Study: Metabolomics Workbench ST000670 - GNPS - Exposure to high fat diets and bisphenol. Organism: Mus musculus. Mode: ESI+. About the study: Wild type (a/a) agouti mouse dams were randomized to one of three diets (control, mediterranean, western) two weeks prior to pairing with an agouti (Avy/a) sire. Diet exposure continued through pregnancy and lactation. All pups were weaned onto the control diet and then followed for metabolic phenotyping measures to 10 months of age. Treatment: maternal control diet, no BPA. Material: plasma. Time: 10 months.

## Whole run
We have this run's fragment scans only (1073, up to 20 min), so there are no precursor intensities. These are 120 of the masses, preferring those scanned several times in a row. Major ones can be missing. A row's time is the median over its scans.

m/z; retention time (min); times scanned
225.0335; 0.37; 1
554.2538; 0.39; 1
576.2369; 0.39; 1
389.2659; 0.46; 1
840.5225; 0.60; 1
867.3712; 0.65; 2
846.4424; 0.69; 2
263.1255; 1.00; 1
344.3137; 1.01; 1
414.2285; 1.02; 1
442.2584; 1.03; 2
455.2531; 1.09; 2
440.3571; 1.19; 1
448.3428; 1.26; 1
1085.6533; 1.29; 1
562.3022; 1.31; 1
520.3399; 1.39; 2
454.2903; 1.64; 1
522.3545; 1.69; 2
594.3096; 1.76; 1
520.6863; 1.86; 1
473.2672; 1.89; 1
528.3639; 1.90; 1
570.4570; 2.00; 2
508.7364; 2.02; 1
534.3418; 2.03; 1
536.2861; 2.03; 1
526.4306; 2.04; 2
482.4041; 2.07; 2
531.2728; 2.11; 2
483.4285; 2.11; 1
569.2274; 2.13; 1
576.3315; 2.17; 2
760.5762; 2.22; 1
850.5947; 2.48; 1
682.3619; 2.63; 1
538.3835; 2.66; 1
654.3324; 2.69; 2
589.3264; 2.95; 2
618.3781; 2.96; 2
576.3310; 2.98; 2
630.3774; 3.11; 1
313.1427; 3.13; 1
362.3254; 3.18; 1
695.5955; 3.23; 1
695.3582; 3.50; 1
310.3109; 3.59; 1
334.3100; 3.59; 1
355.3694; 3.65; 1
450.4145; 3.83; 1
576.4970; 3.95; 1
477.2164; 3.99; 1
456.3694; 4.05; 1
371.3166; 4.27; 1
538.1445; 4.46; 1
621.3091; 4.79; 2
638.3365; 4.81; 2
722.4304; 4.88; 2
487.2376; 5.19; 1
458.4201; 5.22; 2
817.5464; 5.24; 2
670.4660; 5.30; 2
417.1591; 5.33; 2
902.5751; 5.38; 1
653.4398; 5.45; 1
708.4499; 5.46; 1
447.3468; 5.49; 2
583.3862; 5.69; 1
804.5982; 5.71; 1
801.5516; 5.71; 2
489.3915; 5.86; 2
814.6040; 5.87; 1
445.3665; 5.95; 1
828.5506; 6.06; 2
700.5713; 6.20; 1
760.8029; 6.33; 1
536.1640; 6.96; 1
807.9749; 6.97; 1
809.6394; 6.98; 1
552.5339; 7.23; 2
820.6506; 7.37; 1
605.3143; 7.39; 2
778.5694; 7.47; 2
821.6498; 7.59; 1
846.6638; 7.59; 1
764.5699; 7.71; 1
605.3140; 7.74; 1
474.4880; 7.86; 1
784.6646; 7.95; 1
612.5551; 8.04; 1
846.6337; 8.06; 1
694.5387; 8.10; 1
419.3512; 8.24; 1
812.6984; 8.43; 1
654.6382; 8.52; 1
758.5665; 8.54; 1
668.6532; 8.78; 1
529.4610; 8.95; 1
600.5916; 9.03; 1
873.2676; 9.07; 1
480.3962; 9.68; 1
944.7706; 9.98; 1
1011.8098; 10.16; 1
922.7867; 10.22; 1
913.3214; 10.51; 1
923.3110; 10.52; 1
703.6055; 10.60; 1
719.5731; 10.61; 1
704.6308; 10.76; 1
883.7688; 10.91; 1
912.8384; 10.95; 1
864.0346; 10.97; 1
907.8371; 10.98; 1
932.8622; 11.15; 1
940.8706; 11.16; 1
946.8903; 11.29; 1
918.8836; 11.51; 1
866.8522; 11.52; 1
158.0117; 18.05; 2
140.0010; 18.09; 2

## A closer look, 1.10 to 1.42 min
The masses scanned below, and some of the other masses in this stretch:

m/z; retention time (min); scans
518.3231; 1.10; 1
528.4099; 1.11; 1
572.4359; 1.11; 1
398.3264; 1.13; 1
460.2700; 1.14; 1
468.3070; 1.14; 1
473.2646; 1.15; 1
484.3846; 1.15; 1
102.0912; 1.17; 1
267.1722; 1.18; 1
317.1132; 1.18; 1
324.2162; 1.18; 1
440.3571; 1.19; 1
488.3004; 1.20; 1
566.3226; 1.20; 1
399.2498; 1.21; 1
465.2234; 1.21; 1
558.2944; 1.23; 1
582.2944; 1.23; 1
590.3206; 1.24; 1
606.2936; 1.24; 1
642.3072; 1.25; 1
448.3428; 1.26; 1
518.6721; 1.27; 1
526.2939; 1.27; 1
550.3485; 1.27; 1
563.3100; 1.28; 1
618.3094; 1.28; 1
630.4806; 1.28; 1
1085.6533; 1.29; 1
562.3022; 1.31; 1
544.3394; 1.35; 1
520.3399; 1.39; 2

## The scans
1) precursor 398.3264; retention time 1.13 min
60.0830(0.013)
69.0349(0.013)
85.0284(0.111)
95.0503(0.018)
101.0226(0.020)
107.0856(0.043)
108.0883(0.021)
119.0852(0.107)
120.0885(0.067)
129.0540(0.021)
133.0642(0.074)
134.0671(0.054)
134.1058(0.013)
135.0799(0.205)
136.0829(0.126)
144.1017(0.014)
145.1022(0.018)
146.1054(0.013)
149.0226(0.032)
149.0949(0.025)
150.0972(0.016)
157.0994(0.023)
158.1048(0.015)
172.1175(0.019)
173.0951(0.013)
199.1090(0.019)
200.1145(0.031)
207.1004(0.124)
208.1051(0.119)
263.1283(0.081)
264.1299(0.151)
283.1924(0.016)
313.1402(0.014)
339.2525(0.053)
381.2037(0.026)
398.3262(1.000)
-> acylcarnitine; CAR 16:1; C23H43NO4; [M+H]+. Double-bond position and branching are not determined.
Assigned peaks:
- 85.0284 C4H5O2+
- 101.0226 C4H5O3+
- 107.0856 C8H11+
- 119.0852 C9H11+
- 129.0540 C6H9O3+
- 133.0642 C9H9O+
- 135.0799 C9H11O+
- 144.1017 C7H14NO2+
- 145.1022 C11H13+
- 173.0951 C12H13O+
- 207.1004 C12H15O3+
- 339.2525 C20H35O4+ loss of C3H9N
- 398.3262 C23H44NO4+ precursor

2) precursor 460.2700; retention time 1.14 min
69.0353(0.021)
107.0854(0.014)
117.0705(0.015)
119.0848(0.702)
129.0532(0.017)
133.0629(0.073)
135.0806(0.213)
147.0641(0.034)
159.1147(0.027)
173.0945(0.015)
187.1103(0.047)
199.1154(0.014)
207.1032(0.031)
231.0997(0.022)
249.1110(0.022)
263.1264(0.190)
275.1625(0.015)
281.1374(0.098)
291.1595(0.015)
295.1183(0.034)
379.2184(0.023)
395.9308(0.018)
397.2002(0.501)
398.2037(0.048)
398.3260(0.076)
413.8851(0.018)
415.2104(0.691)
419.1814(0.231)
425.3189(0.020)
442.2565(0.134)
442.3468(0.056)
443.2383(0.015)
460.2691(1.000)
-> Precursor loses C2H7N to 415.2104. Fragments with one fitting formula: 119.0848 C9H11+.

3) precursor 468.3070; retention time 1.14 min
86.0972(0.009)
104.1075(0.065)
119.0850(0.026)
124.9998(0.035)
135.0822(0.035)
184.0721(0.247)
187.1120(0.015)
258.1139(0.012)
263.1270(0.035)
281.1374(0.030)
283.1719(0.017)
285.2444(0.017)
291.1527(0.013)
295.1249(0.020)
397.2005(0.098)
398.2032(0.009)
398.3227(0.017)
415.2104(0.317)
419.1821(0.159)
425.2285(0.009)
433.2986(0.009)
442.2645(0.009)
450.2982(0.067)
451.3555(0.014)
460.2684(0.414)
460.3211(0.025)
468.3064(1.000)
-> Lipid: LPC 14:0 (C22H46NO7P, [M+H]+).
Assigned peaks:
- 104.1075 C5H14NO+
- 119.0850 C9H11+
- 124.9998 C2H6O4P+
- 184.0721 C5H15NO4P+
- 450.2982 C22H45NO6P+ loss of H2O
- 468.3064 C22H47NO7P+ precursor

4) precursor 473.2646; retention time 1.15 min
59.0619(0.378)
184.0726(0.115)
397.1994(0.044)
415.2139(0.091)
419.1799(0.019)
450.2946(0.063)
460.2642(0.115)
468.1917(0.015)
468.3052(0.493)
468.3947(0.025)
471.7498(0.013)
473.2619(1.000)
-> Ion formula probably C22H43NaO7P+. Another ion of the same compound would help confirm this.

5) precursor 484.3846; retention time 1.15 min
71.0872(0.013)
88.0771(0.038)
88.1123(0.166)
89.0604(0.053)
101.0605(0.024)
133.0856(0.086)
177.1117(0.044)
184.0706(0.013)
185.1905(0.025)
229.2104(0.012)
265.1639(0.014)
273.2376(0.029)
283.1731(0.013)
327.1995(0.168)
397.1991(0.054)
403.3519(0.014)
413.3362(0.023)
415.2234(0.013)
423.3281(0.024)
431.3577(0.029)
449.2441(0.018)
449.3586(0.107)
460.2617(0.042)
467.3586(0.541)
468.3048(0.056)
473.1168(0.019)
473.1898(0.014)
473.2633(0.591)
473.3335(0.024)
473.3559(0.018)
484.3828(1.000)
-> Ion formula probably C24H54NO8+. A better scan would help confirm this.
Assigned peaks:
- 89.0604 C4H9O2+
- 101.0605 C5H9O2+
- 133.0856 C6H13O3+
- 177.1117 C8H17O4+
- 185.1905 C12H25O+
- 327.1995 C14H31O8+ loss of C10H23N
- 467.3586 C24H51O8+ loss of NH3
- 484.3828 C24H54NO8+ precursor

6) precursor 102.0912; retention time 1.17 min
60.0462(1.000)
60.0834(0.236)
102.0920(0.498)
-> Ion formula probably C5H12NO+.

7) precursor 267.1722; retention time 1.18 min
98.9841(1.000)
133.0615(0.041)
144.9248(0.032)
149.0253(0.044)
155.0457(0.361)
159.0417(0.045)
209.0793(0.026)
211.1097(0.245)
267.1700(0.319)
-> C12H27O4P, seen as [M+H]+; assigned to Tributyl phosphate, CCCCOP(=O)(OCCCC)OCCCC. Class: Organic phosphoric acids and derivatives.
Ranked candidates for C12H27O4P [M+H]+:
- 91% Tributyl phosphate, CCCCOP(=O)(OCCCC)OCCCC
- 9% other
Assigned peaks:
- 98.9841 H4O4P+ loss of C12H24
- 211.1097 C8H20O4P+ from *OP(=O)(OCCCC)OCCCC
- 267.1700 C12H28O4P+ precursor

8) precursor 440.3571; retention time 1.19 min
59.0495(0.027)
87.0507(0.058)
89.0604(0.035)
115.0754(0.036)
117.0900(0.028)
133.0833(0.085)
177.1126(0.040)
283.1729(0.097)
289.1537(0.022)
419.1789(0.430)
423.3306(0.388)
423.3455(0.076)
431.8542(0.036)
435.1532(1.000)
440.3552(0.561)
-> Ion formula probably C22H50NO7+. This spectrum alone may not be enough to confirm it. Much of the strong signal is not assigned to this ion.

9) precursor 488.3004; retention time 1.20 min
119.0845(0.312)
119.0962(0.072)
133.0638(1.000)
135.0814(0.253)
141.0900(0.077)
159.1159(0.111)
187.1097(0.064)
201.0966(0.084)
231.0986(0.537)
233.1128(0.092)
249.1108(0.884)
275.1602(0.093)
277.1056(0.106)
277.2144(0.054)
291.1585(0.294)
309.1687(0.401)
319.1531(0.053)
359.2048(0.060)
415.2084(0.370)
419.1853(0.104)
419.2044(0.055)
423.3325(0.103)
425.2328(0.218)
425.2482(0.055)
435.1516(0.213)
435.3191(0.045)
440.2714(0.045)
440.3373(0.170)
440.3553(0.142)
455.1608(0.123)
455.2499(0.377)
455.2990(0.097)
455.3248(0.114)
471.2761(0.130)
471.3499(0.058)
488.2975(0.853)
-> Ion formula probably C28H42NO6+.
Assigned peaks:
- 119.0845 C9H11+
- 133.0638 C9H9O+
- 135.0814 C9H11O+
- 141.0900 C8H13O2+
- 159.1159 C12H15+
- 249.1108 C14H17O4+
- 277.1056 C15H17O5+
- 277.2144 C18H29O2+
- 291.1585 C17H23O4+ loss of C11H19NO2
- 309.1687 C17H25O5+ loss of C11H17NO
- 319.1531 C18H23O5+ loss of C10H19NO
- 425.2328 C26H33O5+
- 471.2761 C28H39O6+ loss of NH3
- 488.2975 C28H42NO6+ precursor

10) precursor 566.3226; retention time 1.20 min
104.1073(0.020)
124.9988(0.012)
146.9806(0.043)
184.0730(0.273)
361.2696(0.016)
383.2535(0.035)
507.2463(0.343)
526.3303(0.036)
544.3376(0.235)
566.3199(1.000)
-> Probably LPC 20:4, C28H50NO7P, as [M+Na]+.
Assigned peaks:
- 104.1073 C5H14NO+
- 361.2696 C21H38NaO3+
- 507.2463 C25H41NaO7P+ loss of C3H9N
- 566.3199 C28H50NNaO7P+ precursor

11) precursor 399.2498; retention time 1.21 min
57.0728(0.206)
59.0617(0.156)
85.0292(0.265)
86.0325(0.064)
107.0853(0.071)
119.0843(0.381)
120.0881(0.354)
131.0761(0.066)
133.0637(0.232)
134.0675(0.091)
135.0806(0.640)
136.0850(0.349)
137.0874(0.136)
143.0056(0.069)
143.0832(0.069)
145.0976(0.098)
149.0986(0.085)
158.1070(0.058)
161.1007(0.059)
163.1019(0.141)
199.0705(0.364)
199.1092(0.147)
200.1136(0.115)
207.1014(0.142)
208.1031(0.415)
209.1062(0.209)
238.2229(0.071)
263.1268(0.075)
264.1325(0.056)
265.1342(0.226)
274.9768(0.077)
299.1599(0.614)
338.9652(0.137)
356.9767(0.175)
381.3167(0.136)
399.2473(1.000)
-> Ion formula probably C23H36NaO4+.

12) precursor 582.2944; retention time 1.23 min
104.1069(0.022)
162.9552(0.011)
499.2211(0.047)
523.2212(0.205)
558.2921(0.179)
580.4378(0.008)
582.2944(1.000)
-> Elutes with scan 10, and the two masses fit one molecule, C28H50NO7P, as [M+Na]+ there and [M+K]+ here. Going by this scan only: Precursor loses C3H9N to 523.2212. Fragments with one fitting formula: 104.1069 C5H14NO+.

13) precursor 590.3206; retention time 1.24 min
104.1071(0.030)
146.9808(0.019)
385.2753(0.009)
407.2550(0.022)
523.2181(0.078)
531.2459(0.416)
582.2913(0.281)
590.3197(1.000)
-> A weak lead: LPC 22:6, C30H50NO7P, [M+Na]+.
Assigned peaks:
- 104.1071 C5H14NO+
- 146.9808 C2H5NaO4P+
- 531.2459 C27H41NaO7P+ loss of C3H9N
- 590.3197 C30H50NNaO7P+ precursor

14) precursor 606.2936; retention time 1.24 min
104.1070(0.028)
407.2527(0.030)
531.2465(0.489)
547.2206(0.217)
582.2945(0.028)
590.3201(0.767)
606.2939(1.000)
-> Elutes with scan 13, and the two masses fit one molecule, C30H50NO7P, as [M+Na]+ there and [M+K]+ here. So this ion is probably C30H50KNO7P+.

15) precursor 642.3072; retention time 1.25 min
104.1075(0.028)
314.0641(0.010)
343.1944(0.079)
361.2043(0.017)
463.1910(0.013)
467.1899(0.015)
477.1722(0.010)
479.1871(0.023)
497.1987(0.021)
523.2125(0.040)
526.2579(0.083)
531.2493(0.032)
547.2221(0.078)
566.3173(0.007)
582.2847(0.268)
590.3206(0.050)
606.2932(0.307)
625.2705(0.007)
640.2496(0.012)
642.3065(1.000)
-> Precursor loses C2H4O2 to 582.2847. Fragments with one fitting formula: 104.1075 C5H14NO+.

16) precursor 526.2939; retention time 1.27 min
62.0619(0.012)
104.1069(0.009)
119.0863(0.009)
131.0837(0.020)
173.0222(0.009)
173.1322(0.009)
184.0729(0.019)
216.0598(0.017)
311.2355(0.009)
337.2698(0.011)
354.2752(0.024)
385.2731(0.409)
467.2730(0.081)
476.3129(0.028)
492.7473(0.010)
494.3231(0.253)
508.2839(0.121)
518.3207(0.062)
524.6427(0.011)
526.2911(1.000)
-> [M+H]+ of LPE 22:6, C27H44NO7P (rule-based lipid annotation).
Assigned peaks:
- 385.2731 C25H37O3+ loss of C2H8NO4P
- 508.2839 C27H43NO6P+ loss of H2O
- 526.2911 C27H45NO7P+ precursor

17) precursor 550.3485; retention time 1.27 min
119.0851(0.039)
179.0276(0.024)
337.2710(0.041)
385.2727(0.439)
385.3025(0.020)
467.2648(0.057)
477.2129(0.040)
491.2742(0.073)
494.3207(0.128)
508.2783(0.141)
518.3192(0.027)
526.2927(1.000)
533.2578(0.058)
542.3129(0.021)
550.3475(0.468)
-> Ion formula probably C27H53NO8P+. A better scan would help confirm this. Much of the strong signal is not assigned to this ion.

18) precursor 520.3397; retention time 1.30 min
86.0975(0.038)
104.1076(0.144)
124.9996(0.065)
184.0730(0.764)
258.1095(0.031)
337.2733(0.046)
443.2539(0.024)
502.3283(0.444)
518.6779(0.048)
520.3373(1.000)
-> Lipid: LPC 18:2 (C26H50NO7P, [M+H]+).
Assigned peaks:
- 104.1076 C5H14NO+
- 124.9996 C2H6O4P+
- 184.0730 C5H15NO4P+
- 258.1095 C8H21NO6P+
- 337.2733 C21H37O3+ loss of C5H14NO4P
- 502.3283 C26H49NO6P+ loss of H2O
- 520.3373 C26H51NO7P+ precursor

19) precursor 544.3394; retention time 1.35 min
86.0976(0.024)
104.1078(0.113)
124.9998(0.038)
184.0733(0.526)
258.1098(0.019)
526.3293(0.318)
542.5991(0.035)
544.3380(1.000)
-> [M+H]+ of LPC 20:4, C28H50NO7P (rule-based lipid annotation).
Assigned peaks:
- 104.1078 C5H14NO+
- 124.9998 C2H6O4P+
- 184.0733 C5H15NO4P+
- 526.3293 C28H49NO6P+ loss of H2O
- 544.3380 C28H51NO7P+ precursor

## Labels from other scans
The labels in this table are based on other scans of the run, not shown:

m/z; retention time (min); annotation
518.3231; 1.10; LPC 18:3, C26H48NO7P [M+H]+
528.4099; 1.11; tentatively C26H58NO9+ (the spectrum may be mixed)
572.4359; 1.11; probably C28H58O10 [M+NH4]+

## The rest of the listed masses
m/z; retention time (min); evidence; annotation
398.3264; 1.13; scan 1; CAR 16:1, C23H43NO4 [M+H]+
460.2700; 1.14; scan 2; unknown
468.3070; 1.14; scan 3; LPC 14:0, C22H46NO7P [M+H]+
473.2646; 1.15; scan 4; tentatively C22H43NaO7P+
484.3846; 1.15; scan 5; tentatively C24H54NO8+
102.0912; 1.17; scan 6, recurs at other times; tentatively C5H12NO+ (perhaps background, or a peak's tail)
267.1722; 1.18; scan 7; Tributyl phosphate, C12H27O4P [M+H]+, usually a lab contaminant
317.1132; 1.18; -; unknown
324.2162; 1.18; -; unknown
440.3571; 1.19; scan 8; tentatively C22H50NO7+ (the spectrum may be mixed)
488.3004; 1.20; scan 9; tentatively C28H42NO6+
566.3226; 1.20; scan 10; likely LPC 20:4, C28H50NO7P [M+Na]+
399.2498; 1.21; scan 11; tentatively C23H36NaO4+
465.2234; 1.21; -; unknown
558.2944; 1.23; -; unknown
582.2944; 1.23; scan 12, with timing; probably [M+K]+ of the molecule that gives 566.3226 (likely LPC 20:4)
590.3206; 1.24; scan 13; tentatively LPC 22:6, C30H50NO7P [M+Na]+
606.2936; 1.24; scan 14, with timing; probably [M+K]+ of the molecule that gives 590.3206 (tentatively LPC 22:6)
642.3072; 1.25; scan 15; unknown
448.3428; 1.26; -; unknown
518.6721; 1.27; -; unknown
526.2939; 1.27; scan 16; LPE 22:6, C27H44NO7P [M+H]+
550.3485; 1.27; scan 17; tentatively C27H53NO8P+ (the spectrum may be mixed)
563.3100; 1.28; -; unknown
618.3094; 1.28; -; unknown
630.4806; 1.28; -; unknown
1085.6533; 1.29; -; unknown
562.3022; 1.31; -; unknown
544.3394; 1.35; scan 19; LPC 20:4, C28H50NO7P [M+H]+
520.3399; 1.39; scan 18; LPC 18:2, C26H50NO7P [M+H]+

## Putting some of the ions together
- At 1.20 min, 2 masses probably come from one molecule, likely LPC 20:4 (C28H50NO7P): 566.3226 [M+Na]+ and 582.2944 [M+K]+.
- At 1.24 min, 2 masses probably come from one molecule, tentatively LPC 22:6 (C30H50NO7P): 590.3206 [M+Na]+ and 606.2936 [M+K]+.